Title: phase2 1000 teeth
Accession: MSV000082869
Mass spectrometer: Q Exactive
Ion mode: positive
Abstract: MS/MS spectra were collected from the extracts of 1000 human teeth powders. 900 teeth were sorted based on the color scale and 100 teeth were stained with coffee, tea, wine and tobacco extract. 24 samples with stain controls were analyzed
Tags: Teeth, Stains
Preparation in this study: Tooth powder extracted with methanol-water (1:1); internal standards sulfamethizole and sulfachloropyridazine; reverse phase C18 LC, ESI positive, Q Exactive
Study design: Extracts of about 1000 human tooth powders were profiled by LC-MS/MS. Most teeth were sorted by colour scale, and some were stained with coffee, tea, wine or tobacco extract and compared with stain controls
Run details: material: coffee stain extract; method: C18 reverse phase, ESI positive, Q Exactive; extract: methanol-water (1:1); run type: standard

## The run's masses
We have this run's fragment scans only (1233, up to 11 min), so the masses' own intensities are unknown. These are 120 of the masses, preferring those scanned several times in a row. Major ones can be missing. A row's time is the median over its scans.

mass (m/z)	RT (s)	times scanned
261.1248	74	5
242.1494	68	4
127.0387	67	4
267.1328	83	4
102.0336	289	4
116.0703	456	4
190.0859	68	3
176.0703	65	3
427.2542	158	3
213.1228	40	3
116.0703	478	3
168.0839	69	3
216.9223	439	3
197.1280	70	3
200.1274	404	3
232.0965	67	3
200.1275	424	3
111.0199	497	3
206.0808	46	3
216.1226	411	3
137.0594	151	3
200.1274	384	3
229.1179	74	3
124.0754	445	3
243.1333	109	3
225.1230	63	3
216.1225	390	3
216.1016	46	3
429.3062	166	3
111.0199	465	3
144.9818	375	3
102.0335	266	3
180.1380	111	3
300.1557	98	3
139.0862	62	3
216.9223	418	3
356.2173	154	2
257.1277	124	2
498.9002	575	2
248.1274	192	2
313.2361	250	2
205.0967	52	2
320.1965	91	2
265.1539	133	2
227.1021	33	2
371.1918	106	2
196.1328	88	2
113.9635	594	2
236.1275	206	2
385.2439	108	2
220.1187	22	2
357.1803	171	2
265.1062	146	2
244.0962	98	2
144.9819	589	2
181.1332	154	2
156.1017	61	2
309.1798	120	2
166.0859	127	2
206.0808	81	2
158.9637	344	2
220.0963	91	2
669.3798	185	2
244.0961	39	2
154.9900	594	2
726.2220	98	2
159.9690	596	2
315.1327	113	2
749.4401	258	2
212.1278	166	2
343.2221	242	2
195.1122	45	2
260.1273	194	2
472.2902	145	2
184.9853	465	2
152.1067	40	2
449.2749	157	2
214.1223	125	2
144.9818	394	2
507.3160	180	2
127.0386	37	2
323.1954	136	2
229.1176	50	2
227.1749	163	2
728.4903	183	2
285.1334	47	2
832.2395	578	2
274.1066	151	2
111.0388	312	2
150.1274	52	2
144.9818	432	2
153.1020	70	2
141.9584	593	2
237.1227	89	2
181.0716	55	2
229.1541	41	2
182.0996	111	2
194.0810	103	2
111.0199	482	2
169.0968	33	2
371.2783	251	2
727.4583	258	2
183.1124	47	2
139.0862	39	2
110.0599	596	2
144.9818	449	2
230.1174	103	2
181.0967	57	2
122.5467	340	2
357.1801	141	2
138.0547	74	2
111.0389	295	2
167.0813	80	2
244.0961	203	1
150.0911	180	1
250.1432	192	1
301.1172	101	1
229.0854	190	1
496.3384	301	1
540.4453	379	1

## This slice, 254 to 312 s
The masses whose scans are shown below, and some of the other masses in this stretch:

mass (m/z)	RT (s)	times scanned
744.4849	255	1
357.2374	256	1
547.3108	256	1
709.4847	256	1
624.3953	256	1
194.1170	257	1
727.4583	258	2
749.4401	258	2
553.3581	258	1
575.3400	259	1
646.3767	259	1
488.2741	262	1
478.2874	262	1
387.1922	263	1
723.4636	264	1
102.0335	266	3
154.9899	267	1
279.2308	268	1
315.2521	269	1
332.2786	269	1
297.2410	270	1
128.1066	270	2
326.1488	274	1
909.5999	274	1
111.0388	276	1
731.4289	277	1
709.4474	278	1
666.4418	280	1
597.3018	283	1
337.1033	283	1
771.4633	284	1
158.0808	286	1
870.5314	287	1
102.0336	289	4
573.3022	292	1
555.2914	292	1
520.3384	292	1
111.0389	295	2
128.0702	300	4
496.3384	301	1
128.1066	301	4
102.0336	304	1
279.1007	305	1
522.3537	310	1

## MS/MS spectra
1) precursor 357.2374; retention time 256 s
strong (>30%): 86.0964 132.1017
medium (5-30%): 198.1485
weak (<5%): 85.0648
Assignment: Ion C18H33N2O5+, likely [M+H]+ of C18H32N2O5; structure open. Class: Carboxylic acids and derivatives.
Peak formulas, by exact mass: 85.0648 C5H9O+ | 86.0964 C5H12N+ | 132.1017 C6H14NO2+ | 198.1485 C11H20NO2+

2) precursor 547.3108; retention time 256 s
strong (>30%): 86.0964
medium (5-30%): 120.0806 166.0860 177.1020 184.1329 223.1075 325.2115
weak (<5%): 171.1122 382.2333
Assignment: Ion C28H43N4O7+, likely [M+H]+ of C28H42N4O7; structure open.
Peak formulas, by exact mass: 86.0964 C5H12N+ | 120.0806 C8H10N+ | 166.0860 C9H12NO2+ | 177.1020 C10H13N2O+ | 184.1329 C10H18NO2+ | 223.1075 C11H15N2O3+ | 325.2115 C17H29N2O4+

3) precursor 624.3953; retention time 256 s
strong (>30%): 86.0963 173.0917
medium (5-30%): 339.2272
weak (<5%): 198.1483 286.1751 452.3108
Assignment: Ion C31H54N5O8+, likely [M+H]+ of C31H53N5O8; structure open.
Peak formulas, by exact mass: 86.0963 C5H12N+ | 173.0917 C7H13N2O3+ | 198.1483 C11H20NO2+ | 339.2272 C18H31N2O4+

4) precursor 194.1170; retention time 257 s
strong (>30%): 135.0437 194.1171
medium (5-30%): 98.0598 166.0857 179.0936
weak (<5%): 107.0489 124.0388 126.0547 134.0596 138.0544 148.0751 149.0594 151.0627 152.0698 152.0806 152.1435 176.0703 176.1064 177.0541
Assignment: Composition C11H16NO2+; not identified further.
Structure candidates, most likely first: 0.23 Ethyl 4-(dimethylamino)benzoate, CCOC(=O)c1ccc(N(C)C)cc1 as [M+H]+ | 0.07 2-ethoxy-4-[1-hydroxy-2-(methylamino)ethyl]phenol, CCOc1cc(C(O)CNC)ccc1O as [M+H-H2O]+ | 0.70 not listed
Peak formulas, by exact mass: 98.0598 C5H8NO+ loss of C6H8O | 107.0489 C7H7O+ loss of C4H9NO | 126.0547 C6H8NO2+ loss of C5H8 | 134.0596 C8H8NO+ loss of C3H8O | 135.0437 C8H7O2+ loss of C3H9N | 138.0544 C7H8NO2+ loss of C4H8 | 148.0751 C9H10NO+ loss of C2H6O | 151.0627 C8H9NO2+• | 152.0698 C8H10NO2+ loss of C3H6 | 166.0857 C9H12NO2+ loss of C2H4 | 176.1064 C11H14NO+ loss of H2O | 179.0936 C10H13NO2+• | 194.1171 C11H16NO2+ (precursor)

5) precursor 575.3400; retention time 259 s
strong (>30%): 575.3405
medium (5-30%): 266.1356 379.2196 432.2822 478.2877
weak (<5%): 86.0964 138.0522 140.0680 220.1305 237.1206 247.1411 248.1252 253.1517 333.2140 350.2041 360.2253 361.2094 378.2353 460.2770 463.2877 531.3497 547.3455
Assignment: Ion C28H48N4NaO7+, likely [M+Na]+ of C28H48N4O7; structure open. Class: Carboxylic acids and derivatives.
Peak formulas, by exact mass: 86.0964 C5H12N+ | 138.0522 C5H9NNaO2+ | 140.0680 C5H11NNaO2+ | 220.1305 C11H19NNaO2+ | 237.1206 C10H18N2NaO3+ | 248.1252 C12H19NNaO3+ | 253.1517 C11H22N2NaO3+ | 266.1356 C12H21NNaO4+ | 333.2140 C17H30N2NaO3+ | 350.2041 C16H29N3NaO4+ | 360.2253 C18H31N3NaO3+ | 361.2094 C18H30N2NaO4+ | 379.2196 C18H32N2NaO5+ | 432.2822 C22H39N3NaO4+ | 460.2770 C23H39N3NaO5+ | 478.2877 C23H41N3NaO6+ loss of C5H7NO | 547.3455 C27H48N4NaO6+ loss of CO | 575.3405 C28H48N4NaO7+ (precursor)

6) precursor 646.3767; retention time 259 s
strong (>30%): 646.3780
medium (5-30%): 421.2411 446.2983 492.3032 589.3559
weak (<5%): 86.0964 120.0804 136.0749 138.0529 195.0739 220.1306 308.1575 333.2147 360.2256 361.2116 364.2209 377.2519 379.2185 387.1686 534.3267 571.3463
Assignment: Comes out with scan 3, and the two masses fit one molecule, C31H53N5O8, as [M+H]+ there and [M+Na]+ here. That would make the ion C31H53N5NaO8+.
Peak formulas, by exact mass: 86.0964 C5H12N+ | 120.0804 C8H10N+ | 136.0749 C8H10NO+ | 138.0529 C5H9NNaO2+ | 195.0739 C7H12N2NaO3+ | 220.1306 C11H19NNaO2+ | 308.1575 C13H23N3NaO4+ | 333.2147 C17H30N2NaO3+ | 360.2256 C18H31N3NaO3+ | 361.2116 C20H29N2O4+ | 421.2411 C19H34N4NaO5+ | 446.2983 C23H41N3NaO4+ | 571.3463 C29H48N4NaO6+ loss of C2H5NO2 | 589.3559 C29H50N4NaO7+ loss of C2H3NO | 646.3780 C31H53N5NaO8+ (precursor)

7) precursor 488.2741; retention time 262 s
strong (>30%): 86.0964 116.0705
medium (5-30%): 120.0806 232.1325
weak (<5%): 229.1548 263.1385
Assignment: Composition C26H38N3O6+; not identified further.
Peak formulas, by exact mass: 86.0964 C5H12N+ | 116.0705 C5H10NO2+ | 120.0806 C8H10N+ | 232.1325 C14H18NO2+

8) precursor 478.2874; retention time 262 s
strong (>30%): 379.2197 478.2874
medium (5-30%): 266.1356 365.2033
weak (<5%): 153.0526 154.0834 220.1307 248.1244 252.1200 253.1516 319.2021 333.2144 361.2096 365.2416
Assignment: Ion C23H41N3NaO6+, likely [M+Na]+ of C23H41N3O6; structure open. Class: Carboxylic acids and derivatives.
Peak formulas, by exact mass: 220.1307 C11H19NNaO2+ | 252.1200 C11H19NNaO4+ | 266.1356 C12H21NNaO4+ | 333.2144 C17H30N2NaO3+ | 365.2033 C17H30N2NaO5+ | 379.2197 C18H32N2NaO5+ loss of C5H9NO | 478.2874 C23H41N3NaO6+ (precursor)

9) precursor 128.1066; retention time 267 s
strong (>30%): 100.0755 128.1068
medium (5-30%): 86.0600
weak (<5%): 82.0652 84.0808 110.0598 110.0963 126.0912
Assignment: Composition C7H14NO+; not identified further.
Peak formulas, by exact mass: 82.0652 C5H8N+ loss of C2H6O | 84.0808 C5H10N+ loss of C2H4O | 86.0600 C4H8NO+ loss of C3H6 | 100.0755 C5H10NO+ loss of C2H4 | 110.0963 C7H12N+ loss of H2O | 128.1068 C7H14NO+ (precursor)

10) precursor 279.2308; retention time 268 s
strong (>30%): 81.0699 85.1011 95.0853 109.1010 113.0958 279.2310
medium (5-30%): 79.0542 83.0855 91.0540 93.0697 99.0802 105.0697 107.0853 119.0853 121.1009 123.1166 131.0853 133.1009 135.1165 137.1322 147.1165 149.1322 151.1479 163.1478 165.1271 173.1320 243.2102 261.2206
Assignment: Composition C18H31O2+; not identified further.
Peak formulas, by exact mass: 79.0542 C6H7+ | 81.0699 C6H9+ | 83.0855 C6H11+ | 85.1011 C6H13+ | 91.0540 C7H7+ | 93.0697 C7H9+ | 95.0853 C7H11+ | 99.0802 C6H11O+ | 105.0697 C8H9+ | 107.0853 C8H11+ | 109.1010 C8H13+ | 113.0958 C7H13O+ | 119.0853 C9H11+ | 121.1009 C9H13+ | 123.1166 C9H15+ | 131.0853 C10H11+ | 133.1009 C10H13+ | 135.1165 C10H15+ | 137.1322 C10H17+ | 147.1165 C11H15+ | 149.1322 C11H17+ | 151.1479 C11H19+ | 163.1478 C12H19+ | 165.1271 C11H17O+ | 243.2102 C18H27+ loss of 2 H2O | 261.2206 C18H29O+ loss of H2O | 279.2310 C18H31O2+ (precursor)

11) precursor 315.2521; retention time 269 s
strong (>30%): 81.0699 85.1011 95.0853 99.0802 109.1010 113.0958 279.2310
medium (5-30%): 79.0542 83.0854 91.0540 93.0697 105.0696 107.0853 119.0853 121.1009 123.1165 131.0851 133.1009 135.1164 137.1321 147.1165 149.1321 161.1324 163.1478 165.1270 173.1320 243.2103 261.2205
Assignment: Ion C18H35O4+, likely [M+H]+ of C18H34O4; structure open.
Structure candidates for C18H34O4 [M+H]+, most likely first: 0.10 18-hydroxy-(9,10)-epoxy-octadecanoate, O=C(O)CCCCCCCC1OC1CCCCCCCCO | 0.90 not listed
Peak formulas, by exact mass: 79.0542 C6H7+ | 81.0699 C6H9+ | 83.0854 C6H11+ | 85.1011 C6H13+ | 91.0540 C7H7+ | 93.0697 C7H9+ | 95.0853 C7H11+ | 99.0802 C6H11O+ | 105.0696 C8H9+ | 107.0853 C8H11+ | 109.1010 C8H13+ | 113.0958 C7H13O+ | 119.0853 C9H11+ | 121.1009 C9H13+ | 123.1165 C9H15+ | 131.0851 C10H11+ | 133.1009 C10H13+ | 135.1164 C10H15+ | 137.1321 C10H17+ | 147.1165 C11H15+ | 149.1321 C11H17+ | 161.1324 C12H17+ | 163.1478 C12H19+ | 165.1270 C11H17O+ | 173.1320 C13H17+ | 243.2103 C18H27+ | 261.2205 C18H29O+ loss of 3 H2O | 279.2310 C18H31O2+ loss of 2 H2O

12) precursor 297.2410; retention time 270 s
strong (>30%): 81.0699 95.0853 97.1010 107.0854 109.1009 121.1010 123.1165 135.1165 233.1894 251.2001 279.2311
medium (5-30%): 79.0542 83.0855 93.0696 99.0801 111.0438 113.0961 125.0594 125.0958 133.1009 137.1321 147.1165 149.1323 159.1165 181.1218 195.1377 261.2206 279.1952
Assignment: Elutes with scan 11, and the two masses fit one molecule, C18H34O4, as [M+H]+ there and [M+H-H2O]+ here. So this ion is probably C18H33O3+.
Peak formulas, by exact mass: 79.0542 C6H7+ | 81.0699 C6H9+ | 83.0855 C6H11+ | 93.0696 C7H9+ | 95.0853 C7H11+ | 97.1010 C7H13+ | 99.0801 C6H11O+ | 107.0854 C8H11+ | 109.1009 C8H13+ | 111.0438 C6H7O2+ | 113.0961 C7H13O+ | 121.1010 C9H13+ | 123.1165 C9H15+ | 125.0594 C7H9O2+ | 125.0958 C8H13O+ | 133.1009 C10H13+ | 135.1165 C10H15+ | 137.1321 C10H17+ | 147.1165 C11H15+ | 149.1323 C11H17+ | 159.1165 C12H15+ | 181.1218 C11H17O2+ | 195.1377 C12H19O2+ | 233.1894 C16H25O+ | 251.2001 C16H27O2+ loss of C2H6O | 261.2206 C18H29O+ loss of 2 H2O | 279.2311 C18H31O2+ loss of H2O

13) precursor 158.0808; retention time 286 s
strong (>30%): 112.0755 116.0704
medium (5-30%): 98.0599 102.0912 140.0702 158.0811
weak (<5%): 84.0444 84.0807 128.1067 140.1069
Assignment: Best structure, with high confidence: N-acetylproline, CC(=O)N1CCCC1C(=O)O (C7H11NO3, [M+H]+). Class: Carboxylic acids and derivatives.
Structure candidates for C7H11NO3 [M+H]+, most likely first: 0.91 N-acetylproline, CC(=O)N1CCCC1C(=O)O | 0.09 not listed
Peak formulas, by exact mass: 84.0444 C4H6NO+ loss of C3H6O2 | 98.0599 C5H8NO+ loss of C2H4O2 | 102.0912 C5H12NO+ loss of C2O2 | 112.0755 C6H10NO+ loss of CH2O2 | 116.0704 C5H10NO2+ loss of C2H2O | 140.0702 C7H10NO2+ loss of H2O | 158.0811 C7H12NO3+ (precursor)

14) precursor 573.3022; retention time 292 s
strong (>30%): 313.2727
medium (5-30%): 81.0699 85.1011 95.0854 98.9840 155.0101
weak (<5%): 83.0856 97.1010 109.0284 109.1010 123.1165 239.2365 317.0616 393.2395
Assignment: Likely the lipid LPI 16:0 (C25H49O12P, [M+H]+).
Peak formulas, by exact mass: 81.0699 C6H9+ | 83.0856 C6H11+ | 85.1011 C6H13+ | 95.0854 C7H11+ | 98.9840 H4O4P+ | 109.1010 C8H13+ | 155.0101 C3H8O5P+ | 313.2727 C19H37O3+

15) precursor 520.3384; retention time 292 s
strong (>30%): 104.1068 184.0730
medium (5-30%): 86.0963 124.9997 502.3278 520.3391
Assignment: LPC 18:2, C26H50NO7P, [M+H]+; lysophosphatidylcholine by its class-specific fragments.
Peak formulas, by exact mass: 86.0963 C5H12N+ | 104.1068 C5H14NO+ | 124.9997 C2H6O4P+ | 184.0730 C5H15NO4P+ | 502.3278 C26H49NO6P+ loss of H2O | 520.3391 C26H51NO7P+ (precursor)

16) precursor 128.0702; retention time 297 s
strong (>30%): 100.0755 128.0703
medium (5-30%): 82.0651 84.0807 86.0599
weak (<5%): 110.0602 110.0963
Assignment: Composition C6H10NO2+; not identified further.
Peak formulas, by exact mass: 82.0651 C5H8N+ loss of CH2O2 | 84.0807 C5H10N+ loss of CO2 | 86.0599 C4H8NO+ loss of C2H2O | 100.0755 C5H10NO+ loss of CO | 128.0703 C6H10NO2+ (precursor)

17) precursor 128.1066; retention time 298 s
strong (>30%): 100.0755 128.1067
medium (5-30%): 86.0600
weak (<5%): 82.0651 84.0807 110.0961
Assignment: Composition C7H14NO+; not identified further.
Peak formulas, by exact mass: 82.0651 C5H8N+ loss of C2H6O | 84.0807 C5H10N+ loss of C2H4O | 86.0600 C4H8NO+ loss of C3H6 | 100.0755 C5H10NO+ loss of C2H4 | 128.1067 C7H14NO+ (precursor)

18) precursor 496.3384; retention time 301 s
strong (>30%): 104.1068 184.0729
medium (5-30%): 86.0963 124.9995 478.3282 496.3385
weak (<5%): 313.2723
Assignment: [M+H]+ of LPC 16:0, C24H50NO7P (rule-based lipid annotation).
Peak formulas, by exact mass: 86.0963 C5H12N+ | 104.1068 C5H14NO+ | 124.9995 C2H6O4P+ | 184.0729 C5H15NO4P+ | 478.3282 C24H49NO6P+ loss of H2O | 496.3385 C24H51NO7P+ (precursor)

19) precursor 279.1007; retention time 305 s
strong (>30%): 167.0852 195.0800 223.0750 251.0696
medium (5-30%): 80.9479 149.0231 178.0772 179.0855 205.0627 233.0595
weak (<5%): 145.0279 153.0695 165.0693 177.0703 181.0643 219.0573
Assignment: Composition C18H15O3+; not identified further.
Peak formulas, by exact mass: 149.0231 C8H5O3+ | 165.0693 C13H9+ | 167.0852 C13H11+ | 179.0855 C14H11+ | 181.0643 C13H9O+ loss of C5H6O2 | 195.0800 C14H11O+ loss of C4H4O2 | 223.0750 C15H11O2+ loss of C3H4O | 233.0595 C16H9O2+ loss of C2H6O | 251.0696 C16H11O3+ loss of C2H4

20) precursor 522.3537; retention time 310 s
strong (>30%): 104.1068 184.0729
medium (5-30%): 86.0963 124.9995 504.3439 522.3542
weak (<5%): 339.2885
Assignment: Lipid: LPC 18:1 (C26H52NO7P, [M+H]+).
Peak formulas, by exact mass: 86.0963 C5H12N+ | 104.1068 C5H14NO+ | 124.9995 C2H6O4P+ | 184.0729 C5H15NO4P+ | 504.3439 C26H51NO6P+ loss of H2O | 522.3542 C26H53NO7P+ (precursor)

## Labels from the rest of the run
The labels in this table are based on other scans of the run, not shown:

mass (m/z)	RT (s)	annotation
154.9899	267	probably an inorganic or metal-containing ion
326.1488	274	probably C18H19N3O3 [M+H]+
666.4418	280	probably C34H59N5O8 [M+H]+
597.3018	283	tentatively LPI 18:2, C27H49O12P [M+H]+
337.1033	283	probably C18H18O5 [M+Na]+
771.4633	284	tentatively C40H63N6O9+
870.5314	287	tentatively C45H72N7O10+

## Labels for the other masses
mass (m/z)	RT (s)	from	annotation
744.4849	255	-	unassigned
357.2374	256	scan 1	probably C18H32N2O5 [M+H]+
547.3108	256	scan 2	probably C28H42N4O7 [M+H]+
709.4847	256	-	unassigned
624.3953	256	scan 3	probably C31H53N5O8 [M+H]+
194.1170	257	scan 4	C11H16NO2+
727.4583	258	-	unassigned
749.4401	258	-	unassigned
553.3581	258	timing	probably [M+H]+ of the molecule that gives 575.3400 (C28H48N4O7)
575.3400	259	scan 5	probably C28H48N4O7 [M+Na]+
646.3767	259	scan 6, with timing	probably [M+Na]+ of the molecule that gives 624.3953 (C31H53N5O8)
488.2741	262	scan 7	C26H38N3O6+
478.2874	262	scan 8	probably C23H41N3O6 [M+Na]+
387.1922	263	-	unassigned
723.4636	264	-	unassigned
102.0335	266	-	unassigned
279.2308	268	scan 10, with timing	probably [M+H-2H2O]+ of the molecule that gives 315.2521 (C18H34O4)
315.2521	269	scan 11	probably C18H34O4 [M+H]+
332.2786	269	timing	probably [M+NH4]+ of the molecule that gives 315.2521 (C18H34O4)
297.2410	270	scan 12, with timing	probably [M+H-H2O]+ of the molecule that gives 315.2521 (C18H34O4)
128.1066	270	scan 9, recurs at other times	C7H14NO+ (perhaps background, or a peak's tail)
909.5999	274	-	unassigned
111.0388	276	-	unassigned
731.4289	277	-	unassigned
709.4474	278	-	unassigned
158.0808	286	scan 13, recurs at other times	N-acetylproline, C7H11NO3 [M+H]+ (perhaps background, or a peak's tail)
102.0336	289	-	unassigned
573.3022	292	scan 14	likely LPI 16:0, C25H49O12P [M+H]+
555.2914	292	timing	probably [M+H-H2O]+ of the molecule that gives 573.3022 (likely LPI 16:0)
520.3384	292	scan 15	LPC 18:2, C26H50NO7P [M+H]+
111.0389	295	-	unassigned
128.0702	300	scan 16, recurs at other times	C6H10NO2+ (perhaps background, or a peak's tail)
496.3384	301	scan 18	LPC 16:0, C24H50NO7P [M+H]+
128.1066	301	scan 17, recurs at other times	C7H14NO+ (perhaps background, or a peak's tail)
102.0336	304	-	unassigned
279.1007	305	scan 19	C18H15O3+
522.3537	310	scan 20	LPC 18:1, C26H52NO7P [M+H]+

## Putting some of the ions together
- At 256 s, 2 masses probably come from one molecule, C31H53N5O8: 624.3953 [M+H]+ and 646.3767 [M+Na]+.
- At 259 s, 2 masses probably come from one molecule, C28H48N4O7: 575.3400 [M+Na]+ and 553.3581 [M+H]+.
- At 269 s, 4 masses probably come from one molecule, C18H34O4: 315.2521 [M+H]+, 332.2786 [M+NH4]+, 297.2410 [M+H-H2O]+ and 279.2308 [M+H-2H2O]+.
- At 292 s, 2 masses probably come from one molecule, likely LPI 16:0 (C25H49O12P): 573.3022 [M+H]+ and 555.2914 [M+H-H2O]+.